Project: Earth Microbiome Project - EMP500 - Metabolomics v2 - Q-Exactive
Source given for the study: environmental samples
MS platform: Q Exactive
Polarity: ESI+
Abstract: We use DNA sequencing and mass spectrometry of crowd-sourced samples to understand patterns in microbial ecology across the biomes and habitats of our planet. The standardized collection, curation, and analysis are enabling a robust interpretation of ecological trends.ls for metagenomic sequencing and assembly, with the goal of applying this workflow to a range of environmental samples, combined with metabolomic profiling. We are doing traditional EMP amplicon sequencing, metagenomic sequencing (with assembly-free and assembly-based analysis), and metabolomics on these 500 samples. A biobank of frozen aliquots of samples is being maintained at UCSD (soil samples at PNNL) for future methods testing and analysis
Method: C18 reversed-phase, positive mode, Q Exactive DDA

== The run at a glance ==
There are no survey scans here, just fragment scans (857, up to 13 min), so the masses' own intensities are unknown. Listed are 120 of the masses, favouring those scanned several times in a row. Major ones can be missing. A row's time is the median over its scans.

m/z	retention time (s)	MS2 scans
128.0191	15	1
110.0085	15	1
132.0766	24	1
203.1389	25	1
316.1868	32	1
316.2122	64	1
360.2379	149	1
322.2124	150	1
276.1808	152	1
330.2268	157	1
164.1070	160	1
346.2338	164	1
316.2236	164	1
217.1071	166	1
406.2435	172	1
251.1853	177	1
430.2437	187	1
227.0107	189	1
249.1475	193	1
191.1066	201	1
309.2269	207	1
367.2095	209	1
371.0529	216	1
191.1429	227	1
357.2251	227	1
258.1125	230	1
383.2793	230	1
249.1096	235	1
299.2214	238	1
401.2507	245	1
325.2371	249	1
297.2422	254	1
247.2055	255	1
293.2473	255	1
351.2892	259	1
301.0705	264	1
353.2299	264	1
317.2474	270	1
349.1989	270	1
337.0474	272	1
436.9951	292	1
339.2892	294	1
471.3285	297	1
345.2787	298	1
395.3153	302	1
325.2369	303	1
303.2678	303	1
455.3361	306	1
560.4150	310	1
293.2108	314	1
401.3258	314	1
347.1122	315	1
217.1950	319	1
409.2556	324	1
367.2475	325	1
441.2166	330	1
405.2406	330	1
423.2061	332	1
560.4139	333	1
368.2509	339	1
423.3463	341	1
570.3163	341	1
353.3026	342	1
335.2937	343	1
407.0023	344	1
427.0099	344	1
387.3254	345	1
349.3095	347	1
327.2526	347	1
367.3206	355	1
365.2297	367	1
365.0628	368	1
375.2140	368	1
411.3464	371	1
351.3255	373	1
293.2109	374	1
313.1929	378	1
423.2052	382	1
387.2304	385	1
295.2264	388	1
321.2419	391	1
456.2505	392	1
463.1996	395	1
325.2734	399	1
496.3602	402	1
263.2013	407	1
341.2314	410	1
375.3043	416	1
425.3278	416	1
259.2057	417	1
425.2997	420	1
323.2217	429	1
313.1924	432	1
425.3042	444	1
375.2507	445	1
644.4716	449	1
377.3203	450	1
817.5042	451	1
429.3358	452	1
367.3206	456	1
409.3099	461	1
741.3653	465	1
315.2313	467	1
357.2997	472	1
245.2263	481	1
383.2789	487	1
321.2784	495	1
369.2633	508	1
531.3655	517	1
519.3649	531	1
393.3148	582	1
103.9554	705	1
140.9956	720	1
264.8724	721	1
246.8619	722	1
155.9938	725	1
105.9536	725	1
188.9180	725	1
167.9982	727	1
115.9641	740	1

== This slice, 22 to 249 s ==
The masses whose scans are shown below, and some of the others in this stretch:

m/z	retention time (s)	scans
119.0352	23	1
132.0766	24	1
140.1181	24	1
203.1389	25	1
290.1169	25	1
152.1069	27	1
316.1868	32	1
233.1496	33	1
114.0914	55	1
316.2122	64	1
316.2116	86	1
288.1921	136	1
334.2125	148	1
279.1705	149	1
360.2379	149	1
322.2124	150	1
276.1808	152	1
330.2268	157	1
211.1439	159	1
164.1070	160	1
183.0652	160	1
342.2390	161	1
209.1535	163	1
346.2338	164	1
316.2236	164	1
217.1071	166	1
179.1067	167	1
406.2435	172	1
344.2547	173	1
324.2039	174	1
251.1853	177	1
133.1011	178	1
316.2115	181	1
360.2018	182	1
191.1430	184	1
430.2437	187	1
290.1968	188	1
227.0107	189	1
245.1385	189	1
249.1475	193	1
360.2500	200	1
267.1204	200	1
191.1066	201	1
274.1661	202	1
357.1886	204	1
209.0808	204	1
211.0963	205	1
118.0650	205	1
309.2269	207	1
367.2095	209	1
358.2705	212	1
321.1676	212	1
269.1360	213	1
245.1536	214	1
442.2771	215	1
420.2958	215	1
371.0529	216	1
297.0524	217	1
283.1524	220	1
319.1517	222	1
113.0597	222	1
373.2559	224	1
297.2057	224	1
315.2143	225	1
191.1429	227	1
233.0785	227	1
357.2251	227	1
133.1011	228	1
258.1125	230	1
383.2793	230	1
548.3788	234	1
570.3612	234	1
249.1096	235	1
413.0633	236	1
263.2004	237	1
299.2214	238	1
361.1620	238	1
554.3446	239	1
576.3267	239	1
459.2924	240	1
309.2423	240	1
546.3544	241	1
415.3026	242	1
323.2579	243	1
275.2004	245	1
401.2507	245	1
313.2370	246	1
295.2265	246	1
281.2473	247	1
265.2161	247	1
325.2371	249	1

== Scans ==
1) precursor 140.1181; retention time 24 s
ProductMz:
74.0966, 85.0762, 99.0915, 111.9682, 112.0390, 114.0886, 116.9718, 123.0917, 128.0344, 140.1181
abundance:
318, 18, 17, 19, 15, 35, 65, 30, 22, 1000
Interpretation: Tentatively 2-cyano-N,N-diethylethanimidamide, CCN(CC)C(=N)CC#N (C7H13N3, [M+H]+).
Possible structures for C7H13N3 [M+H]+ (probability):
2-cyano-N,N-diethylethanimidamide, CCN(CC)C(=N)CC#N: 0.64
not listed: 0.36
Assigned peaks:
74.0966 C4H12N+ (loss of C3H2N2)
85.0762 C4H9N2+ (loss of C3H5N)
99.0915 C5H11N2+ (loss of C2H3N)
123.0917 C7H11N2+ (loss of NH3)
140.1181 C7H14N3+ precursor

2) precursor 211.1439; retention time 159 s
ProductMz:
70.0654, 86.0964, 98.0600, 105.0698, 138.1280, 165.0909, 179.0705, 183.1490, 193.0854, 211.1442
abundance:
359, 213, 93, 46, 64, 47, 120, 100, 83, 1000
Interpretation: Likely Cyclo(proline-leucine), CC(C)CC1NC(=O)C2CCCN2C1=O or a close isomer (C11H18N2O2, [M+H]+).
Assigned peaks:
70.0654 C4H8N+ (loss of C7H11NO2)
86.0964 C5H12N+ (loss of C6H7NO2)
98.0600 C5H8NO+ (loss of C6H11NO)
105.0698 C8H9+ (loss of C3H10N2O2)
138.1280 C9H16N+ (loss of C2H3NO2)
165.0909 C10H13O2+ (loss of CH6N2)
183.1490 C10H19N2O+ (loss of CO)
211.1442 C11H19N2O2+ precursor

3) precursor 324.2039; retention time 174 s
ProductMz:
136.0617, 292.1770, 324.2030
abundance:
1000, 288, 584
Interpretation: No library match. Formula: undetermined. Neutral losses: CH4O to 292.1770. By mass alone: 136.0617 C5H6N5+.

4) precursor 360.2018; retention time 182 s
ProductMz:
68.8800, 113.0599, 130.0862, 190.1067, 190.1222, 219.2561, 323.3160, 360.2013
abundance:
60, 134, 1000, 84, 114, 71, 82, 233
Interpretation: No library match. Ranked ion formulas (unconfirmed): C17H30NO7+ 0.72. If C17H30NO7+: peaks explained: 190.1222 C12H16NO+, 190.1067 C8H16NO4+, 113.0599 C6H9O2+.

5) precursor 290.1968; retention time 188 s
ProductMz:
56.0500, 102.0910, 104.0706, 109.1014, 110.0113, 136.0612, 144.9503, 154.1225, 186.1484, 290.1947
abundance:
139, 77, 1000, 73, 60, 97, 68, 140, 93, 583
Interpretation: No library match. Ranked ion formulas (unconfirmed): C14H28NO5+ 0.27. By mass alone: 154.1225 C9H16NO+, 136.0612 C5H6N5+, 109.1014 C8H13+, 104.0706 C4H10NO2+, 102.0910 C5H12NO+.

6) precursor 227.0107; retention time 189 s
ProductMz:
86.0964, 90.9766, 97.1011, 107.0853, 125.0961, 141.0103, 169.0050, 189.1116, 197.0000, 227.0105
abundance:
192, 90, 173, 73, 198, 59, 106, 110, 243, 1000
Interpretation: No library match. Formula: undetermined. Neutral losses: CH2O to 197.0000, C3H2O3 to 141.0103.

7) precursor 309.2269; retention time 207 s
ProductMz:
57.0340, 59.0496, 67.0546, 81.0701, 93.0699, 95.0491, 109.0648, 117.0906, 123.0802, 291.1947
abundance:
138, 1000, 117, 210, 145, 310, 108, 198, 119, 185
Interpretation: C15H33O6+; most likely C15H32O6 as [M+H]+. No structure assigned.
Possible structures for C15H32O6 [M+H]+ (probability):
PPG (5), CC(O)COC(C)COC(C)COC(C)COC(C)CO: 0.23
CC(O)COC(C)COCC(C)OCC(C)OCC(C)O: 0.05
2-[2-(2-hydroxypropoxy)propoxy]-7-methyloctane-1,5,7-triol, CC(O)COC(C)COC(CO)CCC(O)CC(C)(C)O: 0.04
not listed: 0.68
Assigned peaks:
57.0340 C3H5O+
59.0496 C3H7O+
67.0546 C5H7+
81.0701 C6H9+
93.0699 C7H9+
95.0491 C6H7O+
109.0648 C7H9O+
117.0906 C6H13O2+ (loss of C9H20O4)
123.0802 C8H11O+

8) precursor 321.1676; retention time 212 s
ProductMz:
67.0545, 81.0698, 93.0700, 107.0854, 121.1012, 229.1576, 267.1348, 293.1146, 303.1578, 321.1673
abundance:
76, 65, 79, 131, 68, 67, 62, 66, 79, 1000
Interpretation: Best ion formula, uncertain: C16H26NaO5+. This ion alone may not settle the call.
Assigned peaks:
67.0545 C5H7+
81.0698 C6H9+
93.0700 C7H9+
107.0854 C8H11+
229.1576 C16H21O+
321.1673 C16H26NaO5+ precursor

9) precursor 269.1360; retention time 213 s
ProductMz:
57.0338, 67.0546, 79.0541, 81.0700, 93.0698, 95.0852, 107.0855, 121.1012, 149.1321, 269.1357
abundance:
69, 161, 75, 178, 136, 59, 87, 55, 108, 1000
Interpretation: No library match. Ranked ion formulas (unconfirmed): C18H21S+ 0.14. By mass alone: 149.1321 C11H17+, 107.0855 C8H11+, 95.0852 C7H11+, 93.0698 C7H9+, 81.0700 C6H9+, 79.0541 C6H7+, 67.0546 C5H7+, 57.0338 C3H5O+.

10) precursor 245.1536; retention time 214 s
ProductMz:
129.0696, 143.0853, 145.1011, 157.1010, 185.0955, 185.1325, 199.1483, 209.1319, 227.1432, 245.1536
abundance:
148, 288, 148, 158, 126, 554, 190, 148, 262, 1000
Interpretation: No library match. Formula: undetermined. Neutral losses: H2O to 227.1432, 2 H2O to 209.1319, CH2O2 to 199.1483, C2H4O2 to 185.1325. By mass alone: 157.1010 C12H13+, 143.0853 C11H11+, 129.0696 C10H9+.

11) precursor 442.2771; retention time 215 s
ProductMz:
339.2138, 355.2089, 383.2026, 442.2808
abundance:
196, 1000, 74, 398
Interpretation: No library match. Ranked ion formulas (unconfirmed): C27H40NO2S+ 0.46.

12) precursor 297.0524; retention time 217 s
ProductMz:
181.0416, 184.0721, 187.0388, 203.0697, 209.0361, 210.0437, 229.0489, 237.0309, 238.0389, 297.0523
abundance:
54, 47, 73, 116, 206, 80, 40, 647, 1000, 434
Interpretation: C14H14ClO5+; most likely C14H13ClO5 as [M+H]+. No structure assigned.
Assigned peaks:
181.0416 C10H10ClO+ (loss of C4H4O4)
187.0388 C11H7O3+ (loss of C3H7ClO2)
203.0697 C12H11O3+ (loss of C2H3ClO2)
209.0361 C11H10ClO2+ (loss of C3H4O3)
229.0489 C13H9O4+
237.0309 C12H10ClO3+ (loss of C2H4O2)
238.0389 C12H11ClO3+•
297.0523 C14H14ClO5+ precursor

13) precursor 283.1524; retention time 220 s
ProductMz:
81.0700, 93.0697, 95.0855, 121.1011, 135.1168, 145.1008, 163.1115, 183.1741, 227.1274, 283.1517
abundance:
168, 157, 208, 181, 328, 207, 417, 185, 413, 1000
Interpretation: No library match. Formula: undetermined. By mass alone: 163.1115 C11H15O+, 95.0855 C7H11+, 93.0697 C7H9+, 81.0700 C6H9+.

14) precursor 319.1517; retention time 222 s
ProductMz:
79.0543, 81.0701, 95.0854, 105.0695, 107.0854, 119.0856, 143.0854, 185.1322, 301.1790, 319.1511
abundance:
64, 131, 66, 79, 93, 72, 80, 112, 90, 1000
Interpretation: Best ion formula, uncertain: C16H24NaO5+. This ion alone may not settle the call.
Assigned peaks:
79.0543 C6H7+
81.0701 C6H9+
95.0854 C7H11+
105.0695 C8H9+
107.0854 C8H11+
119.0856 C9H11+
143.0854 C11H11+
185.1322 C14H17+
319.1511 C16H24NaO5+ precursor

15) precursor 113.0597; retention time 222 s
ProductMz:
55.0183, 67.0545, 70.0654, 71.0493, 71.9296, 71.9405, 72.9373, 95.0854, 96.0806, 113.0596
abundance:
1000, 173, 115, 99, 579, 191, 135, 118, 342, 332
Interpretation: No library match. Formula: undetermined. Neutral losses: CH2O2 to 67.0545. By mass alone: 71.0493 C4H7O+, 67.0545 C5H7+, 55.0183 C3H3O+.

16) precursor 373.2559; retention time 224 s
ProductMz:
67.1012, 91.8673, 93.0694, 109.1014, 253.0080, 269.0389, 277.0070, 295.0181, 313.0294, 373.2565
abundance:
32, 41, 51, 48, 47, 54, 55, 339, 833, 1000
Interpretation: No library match. Formula: undetermined. By mass alone: 109.1014 C8H13+, 93.0694 C7H9+.

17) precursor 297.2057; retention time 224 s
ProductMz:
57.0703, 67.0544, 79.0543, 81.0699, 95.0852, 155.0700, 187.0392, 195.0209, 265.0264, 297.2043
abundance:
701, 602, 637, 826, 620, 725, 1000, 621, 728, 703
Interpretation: Best ion formula, uncertain: C17H29O4+.
Assigned peaks:
57.0703 C4H9+
67.0544 C5H7+
79.0543 C6H7+
81.0699 C6H9+
95.0852 C7H11+
155.0700 C8H11O3+ (loss of C9H18O)
297.2043 C17H29O4+ precursor

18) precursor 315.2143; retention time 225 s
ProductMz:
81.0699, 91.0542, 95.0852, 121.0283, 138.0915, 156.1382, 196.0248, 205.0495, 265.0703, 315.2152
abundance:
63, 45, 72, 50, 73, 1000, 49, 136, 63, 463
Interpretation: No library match. Formula: undetermined. By mass alone: 156.1382 C9H18NO+, 138.0915 C8H12NO+, 95.0852 C7H11+, 81.0699 C6H9+.

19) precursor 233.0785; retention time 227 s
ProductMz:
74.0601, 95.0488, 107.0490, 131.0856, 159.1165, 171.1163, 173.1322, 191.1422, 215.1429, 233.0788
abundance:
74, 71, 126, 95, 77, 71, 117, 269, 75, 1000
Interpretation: The ion is C11H14NaO4+. This ion alone may not settle the call.

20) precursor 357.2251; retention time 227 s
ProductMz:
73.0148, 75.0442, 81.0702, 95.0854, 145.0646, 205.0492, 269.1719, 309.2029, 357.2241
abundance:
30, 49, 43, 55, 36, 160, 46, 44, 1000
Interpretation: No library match. Formula: undetermined. By mass alone: 95.0854 C7H11+, 81.0702 C6H9+, 75.0442 C3H7O2+.

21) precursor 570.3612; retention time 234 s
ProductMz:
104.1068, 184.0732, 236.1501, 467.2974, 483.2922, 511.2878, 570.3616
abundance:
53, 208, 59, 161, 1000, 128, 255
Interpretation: C28H53NNaO9+; most likely C28H53NO9 as [M+Na]+. No structure assigned. This ion alone may not settle the call.
Assigned peaks:
104.1068 C5H14NO+
236.1501 C10H22NO5+
467.2974 C24H44NaO7+ (loss of C4H9NO2)
483.2922 C24H44NaO8+ (loss of C4H9NO)
511.2878 C25H44NaO9+ (loss of C3H9N)
570.3616 C28H53NNaO9+ precursor

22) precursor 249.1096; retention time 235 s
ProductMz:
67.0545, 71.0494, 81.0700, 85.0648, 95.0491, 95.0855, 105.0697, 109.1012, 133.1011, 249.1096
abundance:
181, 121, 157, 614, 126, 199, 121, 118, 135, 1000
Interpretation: C12H18NaO4+; most likely C12H18O4 as [M+Na]+. No structure assigned. This ion alone may not settle the call.
Assigned peaks:
67.0545 C5H7+ (loss of C7H11NaO4)
71.0494 C4H7O+ (loss of C8H11NaO3)
81.0700 C6H9+ (loss of C6H9NaO4)
85.0648 C5H9O+ (loss of C7H9NaO3)
95.0491 C6H7O+ (loss of C6H11NaO3)
95.0855 C7H11+ (loss of C5H7NaO4)
105.0697 C8H9+ (loss of C4H9NaO4)
109.1012 C8H13+ (loss of C4H5NaO4)
249.1096 C12H18NaO4+ precursor

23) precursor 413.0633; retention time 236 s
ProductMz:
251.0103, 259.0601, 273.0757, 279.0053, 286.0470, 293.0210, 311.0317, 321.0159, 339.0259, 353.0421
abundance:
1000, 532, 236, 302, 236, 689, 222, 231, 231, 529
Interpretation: C18H18ClO9+; most likely C18H17ClO9 as [M+H]+. No structure assigned.
Assigned peaks:
251.0103 C12H8ClO4+ (loss of C6H10O5)
259.0601 C14H11O5+ (loss of C4H7ClO4)
273.0757 C15H13O5+ (loss of C3H5ClO4)
279.0053 C13H8ClO5+ (loss of C5H10O4)
286.0470 C15H10O6+•
293.0210 C14H10ClO5+ (loss of C4H8O4)
311.0317 C14H12ClO6+ (loss of C4H6O3)
321.0159 C15H10ClO6+ (loss of C3H8O3)
339.0259 C15H12ClO7+ (loss of C3H6O2)
353.0421 C16H14ClO7+ (loss of C2H4O2)

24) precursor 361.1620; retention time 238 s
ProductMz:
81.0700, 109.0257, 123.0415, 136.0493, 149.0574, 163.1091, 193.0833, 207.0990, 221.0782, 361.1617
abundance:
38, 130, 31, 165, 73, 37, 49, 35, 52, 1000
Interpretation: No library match. Formula: undetermined. By mass alone: 81.0700 C6H9+.

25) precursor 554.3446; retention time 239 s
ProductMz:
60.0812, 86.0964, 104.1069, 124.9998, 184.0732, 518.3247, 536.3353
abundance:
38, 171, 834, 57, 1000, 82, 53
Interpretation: A weak lead: PC 18:0;O, C26H52NO9P, [M+H]+.
Assigned peaks:
86.0964 C5H12N+
104.1069 C5H14NO+
124.9998 C2H6O4P+
184.0732 C5H15NO4P+
518.3247 C26H49NO7P+ (loss of 2 H2O)
536.3353 C26H51NO8P+ (loss of H2O)

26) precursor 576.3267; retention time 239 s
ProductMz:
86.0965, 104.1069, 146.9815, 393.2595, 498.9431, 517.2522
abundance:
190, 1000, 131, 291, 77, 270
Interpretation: Appears at about the same time as scan 25, and together they fit one molecule, C26H52NO9P, as [M+H]+ there and [M+Na]+ here. So this ion is probably C26H52NNaO9P+.
Possible structures for C26H52NO9P [M+Na]+ (probability):
CC(=O)OC(COCCCCCCCCCCCCCCCC(=O)O)COP(=O)([O-])OCC[N+](C)(C)C: 0.06
not listed: 0.94
Assigned peaks:
86.0965 C5H12N+
104.1069 C5H14NO+
146.9815 C2H5NaO4P+
517.2522 C23H43NaO9P+ (loss of C3H9N)

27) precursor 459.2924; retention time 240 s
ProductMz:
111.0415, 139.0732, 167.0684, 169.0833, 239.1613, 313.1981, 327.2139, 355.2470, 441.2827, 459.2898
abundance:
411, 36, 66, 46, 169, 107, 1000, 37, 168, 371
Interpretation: C22H44NaO8+; most likely C22H44O8 as [M+Na]+. No structure assigned.
Assigned peaks:
111.0415 C4H8NaO2+
167.0684 C7H12NaO3+
169.0833 C7H14NaO3+
239.1613 C12H24NaO3+
313.1981 C15H30NaO5+ (loss of C7H14O3)
327.2139 C16H32NaO5+ (loss of C6H12O3)
441.2827 C22H42NaO7+ (loss of H2O)
459.2898 C22H44NaO8+ precursor

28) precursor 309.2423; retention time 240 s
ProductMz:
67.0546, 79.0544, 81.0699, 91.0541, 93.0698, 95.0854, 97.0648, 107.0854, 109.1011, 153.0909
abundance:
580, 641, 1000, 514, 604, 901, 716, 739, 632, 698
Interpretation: The ion is C19H33O3+.
Assigned peaks:
67.0546 C5H7+
79.0544 C6H7+
81.0699 C6H9+
91.0541 C7H7+
93.0698 C7H9+
95.0854 C7H11+
97.0648 C6H9O+
107.0854 C8H11+
109.1011 C8H13+
153.0909 C9H13O2+ (loss of C10H20O)

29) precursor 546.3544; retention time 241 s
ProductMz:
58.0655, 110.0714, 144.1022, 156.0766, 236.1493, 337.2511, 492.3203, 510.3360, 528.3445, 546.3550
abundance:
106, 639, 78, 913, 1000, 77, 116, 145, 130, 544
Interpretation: C30H48N3O6+; most likely C30H47N3O6 as [M+H]+. No structure assigned. A better scan would help confirm this.
Possible structures for C30H47N3O6 [M+H]+ (probability):
His-CA, CC(CCC(=O)NC(Cc1cnc[nH]1)C(=O)O)C1CCC2C3C(O)CC4CC(O)CCC4(C)C3CC(O)C12C: 0.10
His-bMCA, CC(CCC(=O)NC(Cc1cnc[nH]1)C(=O)O)C1CCC2C3C(O)C(O)C4CC(O)CCC4(C)C3CCC12C (in silico): 0.05
not listed: 0.85
Assigned peaks:
58.0655 C3H8N+
110.0714 C5H8N3+
144.1022 C7H14NO2+
156.0766 C6H10N3O2+
236.1493 C10H22NO5+
492.3203 C30H42N3O3+ (loss of 3 H2O)
546.3550 C30H48N3O6+ precursor

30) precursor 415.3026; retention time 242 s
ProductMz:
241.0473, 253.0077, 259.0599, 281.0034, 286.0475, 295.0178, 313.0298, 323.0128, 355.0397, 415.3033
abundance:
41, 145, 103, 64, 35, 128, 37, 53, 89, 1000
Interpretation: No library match. Formula: undetermined.

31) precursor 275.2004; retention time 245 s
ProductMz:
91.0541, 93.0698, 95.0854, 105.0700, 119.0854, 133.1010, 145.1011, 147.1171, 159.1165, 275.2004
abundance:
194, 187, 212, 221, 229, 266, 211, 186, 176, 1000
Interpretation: The ion is C18H27O2+.
Assigned peaks:
91.0541 C7H7+ (loss of C11H20O2)
93.0698 C7H9+ (loss of C11H18O2)
95.0854 C7H11+ (loss of C11H16O2)
105.0700 C8H9+ (loss of C10H18O2)
119.0854 C9H11+ (loss of C9H16O2)
159.1165 C12H15+ (loss of C6H12O2)
275.2004 C18H27O2+ precursor

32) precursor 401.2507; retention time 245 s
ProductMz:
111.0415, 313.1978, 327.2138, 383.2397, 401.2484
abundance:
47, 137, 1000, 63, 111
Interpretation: Best ion formula, uncertain: C19H38NaO7+.
Assigned peaks:
111.0415 C4H8NaO2+
313.1978 C15H30NaO5+ (loss of C4H8O2)
327.2138 C16H32NaO5+ (loss of C3H6O2)
383.2397 C19H36NaO6+ (loss of H2O)
401.2484 C19H38NaO7+ precursor

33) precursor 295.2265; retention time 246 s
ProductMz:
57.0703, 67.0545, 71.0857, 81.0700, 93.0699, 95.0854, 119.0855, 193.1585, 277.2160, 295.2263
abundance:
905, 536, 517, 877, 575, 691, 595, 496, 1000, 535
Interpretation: The ion is C18H31O3+.
Assigned peaks:
57.0703 C4H9+
67.0545 C5H7+
71.0857 C5H11+
81.0700 C6H9+
93.0699 C7H9+
95.0854 C7H11+
119.0855 C9H11+ (loss of C9H20O3)
193.1585 C13H21O+ (loss of C5H10O2)
277.2160 C18H29O2+ (loss of H2O)
295.2263 C18H31O3+ precursor

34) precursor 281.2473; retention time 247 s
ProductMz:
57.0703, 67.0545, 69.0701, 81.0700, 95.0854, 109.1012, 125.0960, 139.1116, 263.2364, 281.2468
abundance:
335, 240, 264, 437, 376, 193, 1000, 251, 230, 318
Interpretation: Best ion formula, uncertain: C18H33O2+. This ion alone may not settle the call.
Assigned peaks:
57.0703 C4H9+
67.0545 C5H7+
69.0701 C5H9+
81.0700 C6H9+
95.0854 C7H11+ (loss of C11H22O2)
109.1012 C8H13+ (loss of C10H20O2)
125.0960 C8H13O+ (loss of C10H20O)
139.1116 C9H15O+ (loss of C9H18O)
263.2364 C18H31O+ (loss of H2O)
281.2468 C18H33O2+ precursor

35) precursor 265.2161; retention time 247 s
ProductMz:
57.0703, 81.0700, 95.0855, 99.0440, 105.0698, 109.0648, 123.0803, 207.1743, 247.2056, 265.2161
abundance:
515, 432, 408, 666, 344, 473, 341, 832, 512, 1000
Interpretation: The ion is C17H29O2+.
Assigned peaks:
57.0703 C4H9+
81.0700 C6H9+ (loss of C11H20O2)
95.0855 C7H11+ (loss of C10H18O2)
99.0440 C5H7O2+ (loss of C12H22)
105.0698 C8H9+ (loss of C9H20O2)
109.0648 C7H9O+ (loss of C10H20O)
123.0803 C8H11O+ (loss of C9H18O)
207.1743 C14H23O+ (loss of C3H6O)
247.2056 C17H27O+ (loss of H2O)
265.2161 C17H29O2+ precursor

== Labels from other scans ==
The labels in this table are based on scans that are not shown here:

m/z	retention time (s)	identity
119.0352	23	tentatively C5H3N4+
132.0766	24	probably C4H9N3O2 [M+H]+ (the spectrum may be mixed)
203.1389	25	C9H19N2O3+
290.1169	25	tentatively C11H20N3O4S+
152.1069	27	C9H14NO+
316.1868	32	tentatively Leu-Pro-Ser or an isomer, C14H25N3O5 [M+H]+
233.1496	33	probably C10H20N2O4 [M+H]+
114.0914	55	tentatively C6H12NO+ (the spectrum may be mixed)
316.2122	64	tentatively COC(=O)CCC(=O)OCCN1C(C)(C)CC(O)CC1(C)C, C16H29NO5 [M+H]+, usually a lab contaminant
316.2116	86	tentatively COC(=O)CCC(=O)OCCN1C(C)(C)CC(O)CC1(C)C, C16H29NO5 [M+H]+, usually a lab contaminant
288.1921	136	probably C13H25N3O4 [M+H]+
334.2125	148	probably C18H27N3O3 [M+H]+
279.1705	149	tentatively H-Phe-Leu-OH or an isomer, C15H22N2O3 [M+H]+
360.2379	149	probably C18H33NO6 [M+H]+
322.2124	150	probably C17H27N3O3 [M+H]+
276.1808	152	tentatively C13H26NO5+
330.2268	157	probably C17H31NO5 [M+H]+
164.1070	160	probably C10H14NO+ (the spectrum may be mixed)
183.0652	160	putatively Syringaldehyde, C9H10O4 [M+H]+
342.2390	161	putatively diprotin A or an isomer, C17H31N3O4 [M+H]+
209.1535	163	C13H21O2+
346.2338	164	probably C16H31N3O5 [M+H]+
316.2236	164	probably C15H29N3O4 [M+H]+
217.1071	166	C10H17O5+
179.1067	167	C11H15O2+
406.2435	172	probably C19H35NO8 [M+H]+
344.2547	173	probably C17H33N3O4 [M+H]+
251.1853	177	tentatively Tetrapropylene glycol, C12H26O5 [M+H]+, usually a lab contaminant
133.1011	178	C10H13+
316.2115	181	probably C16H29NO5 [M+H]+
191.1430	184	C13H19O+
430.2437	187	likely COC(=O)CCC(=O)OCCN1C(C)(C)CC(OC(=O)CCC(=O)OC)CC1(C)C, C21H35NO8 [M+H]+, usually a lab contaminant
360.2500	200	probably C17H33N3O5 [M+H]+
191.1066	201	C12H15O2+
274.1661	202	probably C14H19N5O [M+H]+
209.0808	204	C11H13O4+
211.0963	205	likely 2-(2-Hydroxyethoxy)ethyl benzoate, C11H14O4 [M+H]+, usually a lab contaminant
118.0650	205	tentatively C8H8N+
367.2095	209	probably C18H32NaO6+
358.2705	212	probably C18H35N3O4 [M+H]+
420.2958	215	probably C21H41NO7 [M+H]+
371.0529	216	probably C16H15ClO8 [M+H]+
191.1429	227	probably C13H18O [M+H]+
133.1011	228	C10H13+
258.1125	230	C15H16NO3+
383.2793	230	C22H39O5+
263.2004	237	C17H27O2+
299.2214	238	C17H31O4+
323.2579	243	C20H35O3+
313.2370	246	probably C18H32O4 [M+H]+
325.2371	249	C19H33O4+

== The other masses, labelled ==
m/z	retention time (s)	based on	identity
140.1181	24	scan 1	tentatively 2-cyano-N,N-diethylethanimidamide, C7H13N3 [M+H]+
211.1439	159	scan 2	likely Cyclo(proline-leucine) or an isomer, C11H18N2O2 [M+H]+
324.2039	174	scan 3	unassigned
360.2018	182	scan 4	unassigned
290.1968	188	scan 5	unassigned
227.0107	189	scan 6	unassigned
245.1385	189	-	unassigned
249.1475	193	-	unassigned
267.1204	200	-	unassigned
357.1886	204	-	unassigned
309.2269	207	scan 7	probably C15H32O6 [M+H]+
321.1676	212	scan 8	tentatively C16H26NaO5+
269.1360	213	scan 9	unassigned
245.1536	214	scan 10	unassigned
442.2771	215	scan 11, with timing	probably [M+Na]+ of the molecule that gives 420.2958 (C21H41NO7)
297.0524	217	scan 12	probably C14H13ClO5 [M+H]+
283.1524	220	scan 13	unassigned
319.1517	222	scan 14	tentatively C16H24NaO5+
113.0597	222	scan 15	unassigned
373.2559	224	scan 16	unassigned
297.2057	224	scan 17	tentatively C17H29O4+
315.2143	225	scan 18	unassigned
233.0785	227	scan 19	probably C11H14NaO4+
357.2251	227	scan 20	unassigned
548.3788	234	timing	probably [M+H]+ of the molecule that gives 570.3612 (C28H53NO9)
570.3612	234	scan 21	probably C28H53NO9 [M+Na]+
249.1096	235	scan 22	probably C12H18O4 [M+Na]+
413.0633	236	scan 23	probably C18H17ClO9 [M+H]+
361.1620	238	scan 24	unassigned
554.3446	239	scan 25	tentatively PC 18:0;O, C26H52NO9P [M+H]+
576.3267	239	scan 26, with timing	probably [M+Na]+ of the molecule that gives 554.3446 (tentatively PC 18:0;O)
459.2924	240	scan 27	probably C22H44O8 [M+Na]+
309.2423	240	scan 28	C19H33O3+
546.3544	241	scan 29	probably C30H47N3O6 [M+H]+
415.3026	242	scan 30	unassigned
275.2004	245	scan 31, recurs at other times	C18H27O2+ (perhaps background, or a peak's tail)
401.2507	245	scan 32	tentatively C19H38NaO7+
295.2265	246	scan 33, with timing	probably [M+H-H2O]+ of the molecule that gives 313.2370 (C18H32O4)
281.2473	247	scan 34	tentatively C18H33O2+
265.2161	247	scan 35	C17H29O2+

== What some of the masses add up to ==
- At 215 s, 2 masses probably come from one molecule, C21H41NO7: 420.2958 [M+H]+ and 442.2771 [M+Na]+.
- At 234 s, 2 masses probably come from one molecule, C28H53NO9: 570.3612 [M+Na]+ and 548.3788 [M+H]+.
- At 239 s, 2 masses probably come from one molecule, tentatively PC 18:0;O (C26H52NO9P): 554.3446 [M+H]+ and 576.3267 [M+Na]+.
- At 246 s, 2 masses probably come from one molecule, C18H32O4: 313.2370 [M+H]+ and 295.2265 [M+H-H2O]+.